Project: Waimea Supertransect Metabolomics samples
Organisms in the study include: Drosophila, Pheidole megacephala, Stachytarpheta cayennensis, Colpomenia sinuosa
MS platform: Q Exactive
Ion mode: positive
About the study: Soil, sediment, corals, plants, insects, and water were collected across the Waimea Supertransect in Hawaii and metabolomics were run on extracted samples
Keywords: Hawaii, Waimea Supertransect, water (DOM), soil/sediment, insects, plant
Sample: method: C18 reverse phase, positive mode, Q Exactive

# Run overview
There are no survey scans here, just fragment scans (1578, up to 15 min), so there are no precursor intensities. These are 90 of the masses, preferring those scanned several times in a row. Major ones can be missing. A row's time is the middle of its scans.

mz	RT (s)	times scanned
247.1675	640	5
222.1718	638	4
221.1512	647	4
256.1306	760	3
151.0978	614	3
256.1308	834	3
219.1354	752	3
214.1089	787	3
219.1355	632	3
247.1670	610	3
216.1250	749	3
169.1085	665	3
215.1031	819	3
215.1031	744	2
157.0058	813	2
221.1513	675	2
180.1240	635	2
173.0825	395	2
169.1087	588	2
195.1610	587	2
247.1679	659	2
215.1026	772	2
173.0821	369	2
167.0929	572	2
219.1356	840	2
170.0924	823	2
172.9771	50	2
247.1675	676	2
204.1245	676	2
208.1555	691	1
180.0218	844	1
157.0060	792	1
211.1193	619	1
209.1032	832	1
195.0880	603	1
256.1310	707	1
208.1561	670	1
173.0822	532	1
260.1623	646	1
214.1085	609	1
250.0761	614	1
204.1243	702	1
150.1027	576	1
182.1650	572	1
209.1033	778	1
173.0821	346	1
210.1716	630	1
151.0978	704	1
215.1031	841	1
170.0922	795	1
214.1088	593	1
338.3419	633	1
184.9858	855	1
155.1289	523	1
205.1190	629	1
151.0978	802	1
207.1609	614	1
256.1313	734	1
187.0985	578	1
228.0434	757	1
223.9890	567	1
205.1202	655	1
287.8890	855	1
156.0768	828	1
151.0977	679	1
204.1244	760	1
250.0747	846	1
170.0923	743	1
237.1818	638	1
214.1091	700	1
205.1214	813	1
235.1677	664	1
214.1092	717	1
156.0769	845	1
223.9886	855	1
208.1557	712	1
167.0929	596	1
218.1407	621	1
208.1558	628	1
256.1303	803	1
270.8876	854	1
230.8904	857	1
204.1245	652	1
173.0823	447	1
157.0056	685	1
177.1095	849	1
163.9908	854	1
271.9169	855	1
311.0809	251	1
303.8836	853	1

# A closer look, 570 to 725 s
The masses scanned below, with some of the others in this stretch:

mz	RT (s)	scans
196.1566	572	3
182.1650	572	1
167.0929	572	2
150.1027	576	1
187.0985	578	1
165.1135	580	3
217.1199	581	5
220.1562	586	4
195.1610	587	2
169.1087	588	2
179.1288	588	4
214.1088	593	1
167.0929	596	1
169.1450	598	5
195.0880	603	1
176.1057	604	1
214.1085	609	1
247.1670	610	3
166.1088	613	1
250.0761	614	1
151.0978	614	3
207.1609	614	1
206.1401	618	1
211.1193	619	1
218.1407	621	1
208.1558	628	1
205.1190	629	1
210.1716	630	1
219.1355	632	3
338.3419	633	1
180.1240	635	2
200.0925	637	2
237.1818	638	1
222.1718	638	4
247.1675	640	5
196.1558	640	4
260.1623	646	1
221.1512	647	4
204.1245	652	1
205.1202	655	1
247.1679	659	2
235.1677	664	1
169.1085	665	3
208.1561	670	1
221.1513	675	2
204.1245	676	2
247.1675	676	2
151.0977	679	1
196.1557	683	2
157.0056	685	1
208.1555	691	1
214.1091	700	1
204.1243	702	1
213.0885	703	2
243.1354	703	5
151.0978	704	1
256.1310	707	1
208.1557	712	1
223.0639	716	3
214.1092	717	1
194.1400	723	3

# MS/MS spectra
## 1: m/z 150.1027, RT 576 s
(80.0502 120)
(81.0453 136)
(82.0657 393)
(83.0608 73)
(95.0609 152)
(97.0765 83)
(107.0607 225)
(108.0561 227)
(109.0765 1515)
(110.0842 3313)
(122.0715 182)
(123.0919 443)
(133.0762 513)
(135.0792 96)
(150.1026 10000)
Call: Precursor loses NH3 to 133.0762, HCN to 123.0919. By mass alone: 109.0765 C6H9N2+, 108.0561 C5H6N3+, 82.0657 C5H8N+. No confident formula. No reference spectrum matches.

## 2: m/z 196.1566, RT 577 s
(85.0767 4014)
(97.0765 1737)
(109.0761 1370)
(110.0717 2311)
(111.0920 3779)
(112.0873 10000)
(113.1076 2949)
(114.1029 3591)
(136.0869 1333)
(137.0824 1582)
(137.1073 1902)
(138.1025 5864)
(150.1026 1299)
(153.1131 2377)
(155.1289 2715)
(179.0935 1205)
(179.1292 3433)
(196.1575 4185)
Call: Ion formula probably C9H18N5+. (p = 0.73).
Assigned peaks: 85.0767: C4H9N2+ (loss of C5H9N3); 97.0765: C5H9N2+ (loss of C4H9N3); 109.0761: C6H9N2+ (loss of C3H9N3); 110.0717: C5H8N3+ (loss of C4H10N2); 111.0920: C6H11N2+ (loss of C3H7N3); 112.0873: C5H10N3+ (loss of C4H8N2); 113.1076: C6H13N2+ (loss of C3H5N3); 114.1029: C5H12N3+ (loss of C4H6N2); 196.1575: precursor

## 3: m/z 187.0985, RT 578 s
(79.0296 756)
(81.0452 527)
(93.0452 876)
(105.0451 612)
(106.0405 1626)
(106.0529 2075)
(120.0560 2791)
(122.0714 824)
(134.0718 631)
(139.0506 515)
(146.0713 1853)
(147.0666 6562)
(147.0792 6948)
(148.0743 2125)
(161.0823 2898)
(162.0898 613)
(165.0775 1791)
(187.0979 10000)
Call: By mass alone: 161.0823 C7H13O4+, 147.0666 C6H11O4+, 106.0405 C5H4N3+, 93.0452 C5H5N2+, 81.0452 C4H5N2+, 79.0296 C4H3N2+. No confident formula. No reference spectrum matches.

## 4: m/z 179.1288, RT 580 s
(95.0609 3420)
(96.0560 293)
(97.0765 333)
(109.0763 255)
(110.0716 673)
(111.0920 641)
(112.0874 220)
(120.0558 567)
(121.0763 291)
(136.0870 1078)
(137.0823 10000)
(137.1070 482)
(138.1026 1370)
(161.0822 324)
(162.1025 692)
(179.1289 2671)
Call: By mass alone: 95.0609 C5H7N2+. No confident formula. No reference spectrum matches.

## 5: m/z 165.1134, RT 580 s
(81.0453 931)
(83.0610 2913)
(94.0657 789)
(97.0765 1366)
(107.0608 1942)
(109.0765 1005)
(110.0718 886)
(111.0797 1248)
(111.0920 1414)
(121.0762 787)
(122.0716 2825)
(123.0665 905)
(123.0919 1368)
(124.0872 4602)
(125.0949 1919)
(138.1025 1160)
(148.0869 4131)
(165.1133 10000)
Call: Possibly a dimer of the ion at 83.0610. Precursor loses NH3 to 148.0869, HCN to 138.1025, C3H6 to 123.0665. By mass alone: 123.0665 C4H11O4+, 110.0718 C5H8N3+, 109.0765 C6H9N2+, 107.0608 C6H7N2+, 97.0765 C5H9N2+, 94.0657 C6H8N+, 83.0610 C4H7N2+, 81.0453 C4H5N2+. Commonly read as 110.0718 (histidine immonium), though other structures fit. No confident formula. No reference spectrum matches.

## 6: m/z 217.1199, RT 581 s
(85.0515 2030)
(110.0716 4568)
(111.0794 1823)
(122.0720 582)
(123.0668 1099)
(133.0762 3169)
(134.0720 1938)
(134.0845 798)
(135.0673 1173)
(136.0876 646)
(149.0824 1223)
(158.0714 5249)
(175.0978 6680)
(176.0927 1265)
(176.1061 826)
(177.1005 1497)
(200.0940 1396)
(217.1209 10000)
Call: C10H13N6+; most likely C10H12N6 as [M+H]+. No structure assigned. (p = 0.77).
Assigned peaks: 110.0716: C5H8N3+ (loss of C5H5N3); 123.0668: C5H7N4+ (loss of C5H6N2); 133.0762: C8H9N2+ (loss of C2H4N4); 135.0673: C6H7N4+ (loss of C4H6N2); 149.0824: C7H9N4+ (loss of C3H4N2); 176.1061: C9H12N4+•; 200.0940: C10H10N5+ (loss of NH3); 217.1209: precursor

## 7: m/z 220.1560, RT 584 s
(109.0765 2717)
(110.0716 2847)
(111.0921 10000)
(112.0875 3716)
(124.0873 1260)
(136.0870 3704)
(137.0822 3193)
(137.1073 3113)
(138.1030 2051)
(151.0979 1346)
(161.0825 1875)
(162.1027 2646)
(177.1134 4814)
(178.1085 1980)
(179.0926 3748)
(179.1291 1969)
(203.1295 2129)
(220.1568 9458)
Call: Precursor loses NH3 to 203.1295, C3H6 to 178.1085, C3H9N to 161.0825. By mass alone: 161.0825 C7H13O4+, 151.0979 C6H15O4+, 112.0875 C5H10N3+, 111.0921 C6H11N2+, 109.0765 C6H9N2+. No confident formula. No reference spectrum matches.

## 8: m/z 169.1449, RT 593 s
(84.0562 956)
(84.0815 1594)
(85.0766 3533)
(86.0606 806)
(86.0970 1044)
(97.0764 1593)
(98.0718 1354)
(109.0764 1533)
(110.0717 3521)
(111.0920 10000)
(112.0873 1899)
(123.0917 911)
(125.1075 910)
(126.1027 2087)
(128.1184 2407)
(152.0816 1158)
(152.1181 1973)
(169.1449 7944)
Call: Precursor loses NH3 to 152.1181, C3H9N to 110.0717. By mass alone: 112.0873 C5H10N3+, 110.0717 C5H8N3+, 98.0718 C4H8N3+, 97.0764 C5H9N2+, 86.0970 C5H12N+, 85.0766 C4H9N2+, 84.0815 C5H10N+, 84.0562 C3H6N3+. Commonly read as 110.0717 (histidine immonium), 84.0815 (lysine or pipecolate immonium), though other structures fit. No confident formula. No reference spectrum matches.

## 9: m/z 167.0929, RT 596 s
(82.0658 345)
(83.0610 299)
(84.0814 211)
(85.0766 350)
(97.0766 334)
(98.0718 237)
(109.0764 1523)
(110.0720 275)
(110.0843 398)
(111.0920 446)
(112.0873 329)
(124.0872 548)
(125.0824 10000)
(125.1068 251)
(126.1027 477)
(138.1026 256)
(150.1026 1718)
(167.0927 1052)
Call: Precursor loses C2H2O to 125.0824. By mass alone: 109.0764 C6H9N2+. No confident formula. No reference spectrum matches.

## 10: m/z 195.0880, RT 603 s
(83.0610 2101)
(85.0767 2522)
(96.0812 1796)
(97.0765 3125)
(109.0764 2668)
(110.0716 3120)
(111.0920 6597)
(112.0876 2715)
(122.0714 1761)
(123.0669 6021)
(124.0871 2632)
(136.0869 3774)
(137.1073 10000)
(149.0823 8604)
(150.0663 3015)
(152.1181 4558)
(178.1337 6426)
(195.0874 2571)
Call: Precursor loses CH3NO to 150.0663, CH2O2 to 149.0823. By mass alone: 149.0823 C6H13O4+, 112.0876 C5H10N3+, 110.0716 C5H8N3+, 97.0765 C5H9N2+, 96.0812 C6H10N+, 85.0767 C4H9N2+, 83.0610 C4H7N2+. Commonly read as 110.0716 (histidine immonium), though other structures fit. No confident formula. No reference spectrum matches.

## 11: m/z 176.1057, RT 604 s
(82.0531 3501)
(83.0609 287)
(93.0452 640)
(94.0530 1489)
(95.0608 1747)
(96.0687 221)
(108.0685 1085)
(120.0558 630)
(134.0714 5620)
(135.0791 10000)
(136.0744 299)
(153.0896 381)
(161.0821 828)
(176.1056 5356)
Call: By mass alone: 161.0821 C7H13O4+. No confident formula. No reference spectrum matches.

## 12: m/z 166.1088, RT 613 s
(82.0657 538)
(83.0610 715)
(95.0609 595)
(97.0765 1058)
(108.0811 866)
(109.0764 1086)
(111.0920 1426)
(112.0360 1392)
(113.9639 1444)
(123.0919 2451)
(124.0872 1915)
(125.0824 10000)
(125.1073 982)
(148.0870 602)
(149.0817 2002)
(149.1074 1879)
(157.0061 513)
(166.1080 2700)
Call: Precursor loses NH3 to 149.0817. By mass alone: 149.0817 C6H13O4+, 109.0764 C6H9N2+, 97.0765 C5H9N2+, 95.0609 C5H7N2+, 83.0610 C4H7N2+. No confident formula. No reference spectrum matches.

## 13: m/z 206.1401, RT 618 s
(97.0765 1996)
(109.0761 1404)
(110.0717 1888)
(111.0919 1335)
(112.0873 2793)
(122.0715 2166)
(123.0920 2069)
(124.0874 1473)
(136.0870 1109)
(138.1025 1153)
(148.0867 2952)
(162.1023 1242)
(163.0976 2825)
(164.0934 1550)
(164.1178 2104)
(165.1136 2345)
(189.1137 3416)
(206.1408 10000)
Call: Precursor loses NH3 to 189.1137, C3H6 to 164.0934. By mass alone: 165.1136 C7H17O4+, 164.0934 C6H14NO4+, 163.0976 C7H15O4+, 110.0717 C5H8N3+, 97.0765 C5H9N2+. Commonly read as 110.0717 (histidine immonium), though other structures fit. No confident formula. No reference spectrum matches.

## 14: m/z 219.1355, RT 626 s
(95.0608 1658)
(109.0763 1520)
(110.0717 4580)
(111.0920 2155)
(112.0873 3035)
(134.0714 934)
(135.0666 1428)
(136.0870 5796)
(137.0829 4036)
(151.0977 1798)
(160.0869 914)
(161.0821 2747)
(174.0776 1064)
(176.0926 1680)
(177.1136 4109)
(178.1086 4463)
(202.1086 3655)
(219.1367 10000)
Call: Possibly a dimer of the ion at 110.0717. Precursor loses NH3 to 202.1086, C2H7N to 174.0776. By mass alone: 174.0776 C7H12NO4+, 161.0821 C7H13O4+, 151.0977 C6H15O4+, 135.0666 C5H11O4+, 110.0717 C5H8N3+. Commonly read as 110.0717 (histidine immonium), though other structures fit. No confident formula. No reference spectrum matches.

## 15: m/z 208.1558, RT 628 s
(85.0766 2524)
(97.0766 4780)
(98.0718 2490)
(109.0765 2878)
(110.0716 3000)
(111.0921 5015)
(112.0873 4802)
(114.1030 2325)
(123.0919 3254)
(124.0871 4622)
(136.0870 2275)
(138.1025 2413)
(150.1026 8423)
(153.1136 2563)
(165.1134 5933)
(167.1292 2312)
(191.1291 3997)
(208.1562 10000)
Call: Precursor loses NH3 to 191.1291. By mass alone: 165.1134 C7H17O4+, 114.1030 C5H12N3+, 112.0873 C5H10N3+, 111.0921 C6H11N2+, 109.0765 C6H9N2+, 98.0718 C4H8N3+, 97.0766 C5H9N2+, 85.0766 C4H9N2+. No confident formula. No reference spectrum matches.

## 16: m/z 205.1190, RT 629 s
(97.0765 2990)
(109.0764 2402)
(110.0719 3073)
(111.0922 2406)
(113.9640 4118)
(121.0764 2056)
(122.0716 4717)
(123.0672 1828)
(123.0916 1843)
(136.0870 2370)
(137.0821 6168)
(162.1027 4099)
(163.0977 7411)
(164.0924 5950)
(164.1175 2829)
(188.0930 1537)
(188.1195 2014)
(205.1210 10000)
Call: Precursor loses NH3 to 188.0930. By mass alone: 163.0977 C7H15O4+, 123.0672 C5H7N4+, 111.0922 C6H11N2+, 110.0719 C5H8N3+, 97.0765 C5H9N2+. Commonly read as 110.0719 (histidine immonium), though other structures fit. No confident formula. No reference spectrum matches.

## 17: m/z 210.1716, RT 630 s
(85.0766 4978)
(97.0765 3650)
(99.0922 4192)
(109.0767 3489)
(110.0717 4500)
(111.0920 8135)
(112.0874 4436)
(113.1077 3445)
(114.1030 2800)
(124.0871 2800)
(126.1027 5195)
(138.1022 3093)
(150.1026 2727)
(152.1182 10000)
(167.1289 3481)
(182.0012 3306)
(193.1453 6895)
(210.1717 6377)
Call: Precursor loses NH3 to 193.1453. By mass alone: 114.1030 C5H12N3+, 113.1077 C6H13N2+, 112.0874 C5H10N3+, 110.0717 C5H8N3+, 109.0767 C6H9N2+, 99.0922 C5H11N2+, 97.0765 C5H9N2+, 85.0766 C4H9N2+. Commonly read as 110.0717 (histidine immonium), though other structures fit. No confident formula. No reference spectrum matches.

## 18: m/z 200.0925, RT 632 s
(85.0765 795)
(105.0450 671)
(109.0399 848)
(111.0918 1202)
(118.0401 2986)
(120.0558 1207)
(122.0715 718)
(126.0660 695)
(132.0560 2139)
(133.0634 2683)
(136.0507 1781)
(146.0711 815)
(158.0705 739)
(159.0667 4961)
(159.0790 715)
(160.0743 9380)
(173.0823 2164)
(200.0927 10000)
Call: Precursor loses HCN to 173.0823. By mass alone: 173.0823 C8H13O4+, 159.0667 C7H11O4+. No confident formula. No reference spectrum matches.

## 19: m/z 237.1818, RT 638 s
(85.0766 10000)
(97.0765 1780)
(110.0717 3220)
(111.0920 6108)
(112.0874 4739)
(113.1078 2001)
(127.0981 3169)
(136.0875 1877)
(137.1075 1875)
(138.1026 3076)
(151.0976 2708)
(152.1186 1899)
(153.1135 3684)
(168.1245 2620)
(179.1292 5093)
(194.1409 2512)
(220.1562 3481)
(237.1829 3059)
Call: Precursor loses NH3 to 220.1562. By mass alone: 151.0976 C6H15O4+, 112.0874 C5H10N3+, 110.0717 C5H8N3+. Commonly read as 110.0717 (histidine immonium), though other structures fit. No confident formula. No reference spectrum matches.

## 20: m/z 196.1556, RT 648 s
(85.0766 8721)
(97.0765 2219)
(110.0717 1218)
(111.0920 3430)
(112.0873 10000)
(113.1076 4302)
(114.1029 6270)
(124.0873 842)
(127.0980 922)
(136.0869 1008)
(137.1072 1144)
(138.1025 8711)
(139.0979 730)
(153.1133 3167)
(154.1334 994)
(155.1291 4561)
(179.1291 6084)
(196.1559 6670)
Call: Ion formula probably C9H18N5+. (p = 0.73).
Assigned peaks: 85.0766: C4H9N2+ (loss of C5H9N3); 97.0765: C5H9N2+ (loss of C4H9N3); 110.0717: C5H8N3+ (loss of C4H10N2); 111.0920: C6H11N2+ (loss of C3H7N3); 112.0873: C5H10N3+ (loss of C4H8N2); 113.1076: C6H13N2+ (loss of C3H5N3); 114.1029: C5H12N3+ (loss of C4H6N2); 127.0980: C5H11N4+ (loss of C4H7N); 196.1559: precursor

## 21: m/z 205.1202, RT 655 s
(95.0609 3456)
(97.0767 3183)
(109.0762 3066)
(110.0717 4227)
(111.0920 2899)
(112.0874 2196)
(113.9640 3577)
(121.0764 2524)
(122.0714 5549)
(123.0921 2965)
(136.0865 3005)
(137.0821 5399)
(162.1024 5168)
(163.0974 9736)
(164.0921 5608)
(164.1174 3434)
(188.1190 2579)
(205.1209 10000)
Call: By mass alone: 112.0874 C5H10N3+, 110.0717 C5H8N3+, 97.0767 C5H9N2+. Commonly read as 110.0717 (histidine immonium), though other structures fit. No confident formula. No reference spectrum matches.

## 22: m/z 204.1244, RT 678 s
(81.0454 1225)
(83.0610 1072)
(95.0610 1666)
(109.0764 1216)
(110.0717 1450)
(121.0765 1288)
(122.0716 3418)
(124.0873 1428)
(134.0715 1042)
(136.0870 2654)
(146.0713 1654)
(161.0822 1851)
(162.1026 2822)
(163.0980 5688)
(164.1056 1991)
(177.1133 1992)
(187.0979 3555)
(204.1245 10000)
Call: Precursor loses NH3 to 187.0979, HCN to 177.1133. By mass alone: 163.0980 C7H15O4+, 161.0822 C7H13O4+, 121.0765 C7H9N2+, 110.0717 C5H8N3+, 95.0610 C5H7N2+, 83.0610 C4H7N2+, 81.0454 C4H5N2+. Commonly read as 110.0717 (histidine immonium), though other structures fit. No confident formula. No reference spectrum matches.

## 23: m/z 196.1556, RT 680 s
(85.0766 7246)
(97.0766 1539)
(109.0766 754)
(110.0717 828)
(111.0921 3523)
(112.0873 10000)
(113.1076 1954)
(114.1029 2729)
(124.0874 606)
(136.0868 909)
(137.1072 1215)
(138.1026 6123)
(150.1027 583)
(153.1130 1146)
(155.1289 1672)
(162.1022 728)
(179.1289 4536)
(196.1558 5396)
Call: Ion formula probably C9H18N5+. (p = 0.73).
Assigned peaks: 85.0766: C4H9N2+ (loss of C5H9N3); 97.0766: C5H9N2+ (loss of C4H9N3); 109.0766: C6H9N2+ (loss of C3H9N3); 110.0717: C5H8N3+ (loss of C4H10N2); 111.0921: C6H11N2+ (loss of C3H7N3); 112.0873: C5H10N3+ (loss of C4H8N2); 113.1076: C6H13N2+ (loss of C3H5N3); 114.1029: C5H12N3+ (loss of C4H6N2); 196.1558: precursor

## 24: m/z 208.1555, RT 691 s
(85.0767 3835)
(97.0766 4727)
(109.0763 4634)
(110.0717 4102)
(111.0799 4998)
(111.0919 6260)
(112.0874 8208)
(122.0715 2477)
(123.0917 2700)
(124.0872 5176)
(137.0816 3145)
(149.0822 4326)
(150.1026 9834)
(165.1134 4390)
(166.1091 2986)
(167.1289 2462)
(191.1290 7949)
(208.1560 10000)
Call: Precursor loses NH3 to 191.1290, C3H6 to 166.1091, C3H9N to 149.0822. By mass alone: 166.1091 C6H16NO4+, 165.1134 C7H17O4+, 149.0822 C6H13O4+, 112.0874 C5H10N3+, 110.0717 C5H8N3+, 97.0766 C5H9N2+, 85.0767 C4H9N2+. Commonly read as 110.0717 (histidine immonium), though other structures fit. No confident formula. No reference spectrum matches.

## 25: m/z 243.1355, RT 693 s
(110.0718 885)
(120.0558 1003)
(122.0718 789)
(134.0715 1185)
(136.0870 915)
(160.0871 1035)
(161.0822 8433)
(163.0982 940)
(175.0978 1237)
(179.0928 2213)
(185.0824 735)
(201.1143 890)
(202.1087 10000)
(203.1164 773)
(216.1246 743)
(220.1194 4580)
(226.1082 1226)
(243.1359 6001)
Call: Precursor loses NH3 to 226.1082. By mass alone: 163.0982 C7H15O4+, 161.0822 C7H13O4+, 110.0718 C5H8N3+. No confident formula. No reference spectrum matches.

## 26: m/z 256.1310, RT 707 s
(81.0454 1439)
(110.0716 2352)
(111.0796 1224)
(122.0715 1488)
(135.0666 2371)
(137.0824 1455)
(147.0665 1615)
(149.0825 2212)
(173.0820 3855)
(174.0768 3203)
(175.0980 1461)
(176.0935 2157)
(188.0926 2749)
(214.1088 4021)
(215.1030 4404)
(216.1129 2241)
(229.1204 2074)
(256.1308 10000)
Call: Precursor loses HCN to 229.1204, C6H10O4 to 110.0716. By mass alone: 173.0820 C8H13O4+, 147.0665 C6H11O4+, 135.0666 C5H11O4+, 81.0454 C4H5N2+. No confident formula. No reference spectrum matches.

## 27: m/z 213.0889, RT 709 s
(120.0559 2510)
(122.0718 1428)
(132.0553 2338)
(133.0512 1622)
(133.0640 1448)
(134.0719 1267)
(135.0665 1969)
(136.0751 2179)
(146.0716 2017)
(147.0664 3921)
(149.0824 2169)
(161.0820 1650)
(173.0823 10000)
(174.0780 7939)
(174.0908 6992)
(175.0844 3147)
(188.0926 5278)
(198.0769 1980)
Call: By mass alone: 149.0824 C6H13O4+, 135.0665 C5H11O4+. No confident formula. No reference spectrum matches.

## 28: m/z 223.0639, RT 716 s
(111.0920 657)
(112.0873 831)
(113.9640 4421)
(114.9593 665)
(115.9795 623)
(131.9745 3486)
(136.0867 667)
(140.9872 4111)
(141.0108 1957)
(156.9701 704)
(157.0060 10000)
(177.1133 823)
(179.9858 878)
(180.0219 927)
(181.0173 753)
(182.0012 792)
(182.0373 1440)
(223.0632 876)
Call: Likely iron adduct ion: FeC8H18NONa+. (p = 0.91)

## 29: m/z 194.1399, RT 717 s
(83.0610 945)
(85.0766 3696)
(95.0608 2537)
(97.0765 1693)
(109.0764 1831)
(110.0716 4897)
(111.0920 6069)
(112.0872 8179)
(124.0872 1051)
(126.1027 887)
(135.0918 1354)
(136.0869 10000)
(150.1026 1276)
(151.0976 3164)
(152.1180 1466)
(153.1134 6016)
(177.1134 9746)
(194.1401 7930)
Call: Precursor loses NH3 to 177.1134. By mass alone: 151.0976 C6H15O4+, 109.0764 C6H9N2+, 97.0765 C5H9N2+, 95.0608 C5H7N2+, 85.0766 C4H9N2+, 83.0610 C4H7N2+. No confident formula. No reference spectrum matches.

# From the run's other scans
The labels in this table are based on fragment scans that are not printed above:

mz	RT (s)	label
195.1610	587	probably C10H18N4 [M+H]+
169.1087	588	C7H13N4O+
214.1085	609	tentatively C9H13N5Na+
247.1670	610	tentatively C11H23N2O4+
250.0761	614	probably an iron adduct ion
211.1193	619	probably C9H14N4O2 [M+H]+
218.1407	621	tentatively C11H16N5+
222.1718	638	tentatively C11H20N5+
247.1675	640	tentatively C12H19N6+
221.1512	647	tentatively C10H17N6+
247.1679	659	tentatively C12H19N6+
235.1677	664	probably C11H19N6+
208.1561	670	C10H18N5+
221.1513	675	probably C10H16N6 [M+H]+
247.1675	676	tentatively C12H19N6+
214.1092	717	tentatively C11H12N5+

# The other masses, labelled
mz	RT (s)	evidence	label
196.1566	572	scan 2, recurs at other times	tentatively C9H18N5+ (perhaps background, or a peak's tail)
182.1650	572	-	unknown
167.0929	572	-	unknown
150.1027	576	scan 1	unknown
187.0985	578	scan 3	unknown
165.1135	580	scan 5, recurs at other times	unknown (perhaps background, or a peak's tail)
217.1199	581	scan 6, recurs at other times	probably C10H12N6 [M+H]+ (perhaps background, or a peak's tail)
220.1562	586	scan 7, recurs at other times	unknown (perhaps background, or a peak's tail)
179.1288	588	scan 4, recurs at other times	unknown (perhaps background, or a peak's tail)
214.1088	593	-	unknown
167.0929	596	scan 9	unknown
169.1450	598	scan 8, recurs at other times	unknown (perhaps background, or a peak's tail)
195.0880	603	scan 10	unknown
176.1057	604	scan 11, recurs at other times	unknown (perhaps background, or a peak's tail)
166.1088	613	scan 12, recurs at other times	unknown (perhaps background, or a peak's tail)
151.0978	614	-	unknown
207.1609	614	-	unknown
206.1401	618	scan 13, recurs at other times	unknown (perhaps background, or a peak's tail)
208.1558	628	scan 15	unknown
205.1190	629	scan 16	unknown
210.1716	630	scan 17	unknown
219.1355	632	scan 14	unknown
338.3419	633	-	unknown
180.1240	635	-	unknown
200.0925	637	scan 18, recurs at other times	unknown (perhaps background, or a peak's tail)
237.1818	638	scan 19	unknown
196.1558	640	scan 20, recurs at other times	tentatively C9H18N5+ (perhaps background, or a peak's tail)
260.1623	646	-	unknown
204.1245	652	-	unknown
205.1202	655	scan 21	unknown
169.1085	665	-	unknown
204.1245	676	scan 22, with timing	probably [M+H-NH3]+ of the molecule that gives 221.1513 (C10H16N6)
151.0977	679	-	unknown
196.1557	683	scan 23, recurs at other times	tentatively C9H18N5+ (perhaps background, or a peak's tail)
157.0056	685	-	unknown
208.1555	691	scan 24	unknown
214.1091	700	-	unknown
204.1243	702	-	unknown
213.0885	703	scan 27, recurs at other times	unknown (perhaps background, or a peak's tail)
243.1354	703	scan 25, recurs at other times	unknown (perhaps background, or a peak's tail)
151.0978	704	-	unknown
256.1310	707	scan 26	unknown
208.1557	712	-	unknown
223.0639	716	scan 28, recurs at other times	probably an iron adduct ion (perhaps background, or a peak's tail)
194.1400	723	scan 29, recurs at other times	unknown (perhaps background, or a peak's tail)

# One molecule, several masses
- At 675 s, 2 masses probably come from one molecule, C10H16N6: 221.1513 [M+H]+ and 204.1245 [M+H-NH3]+.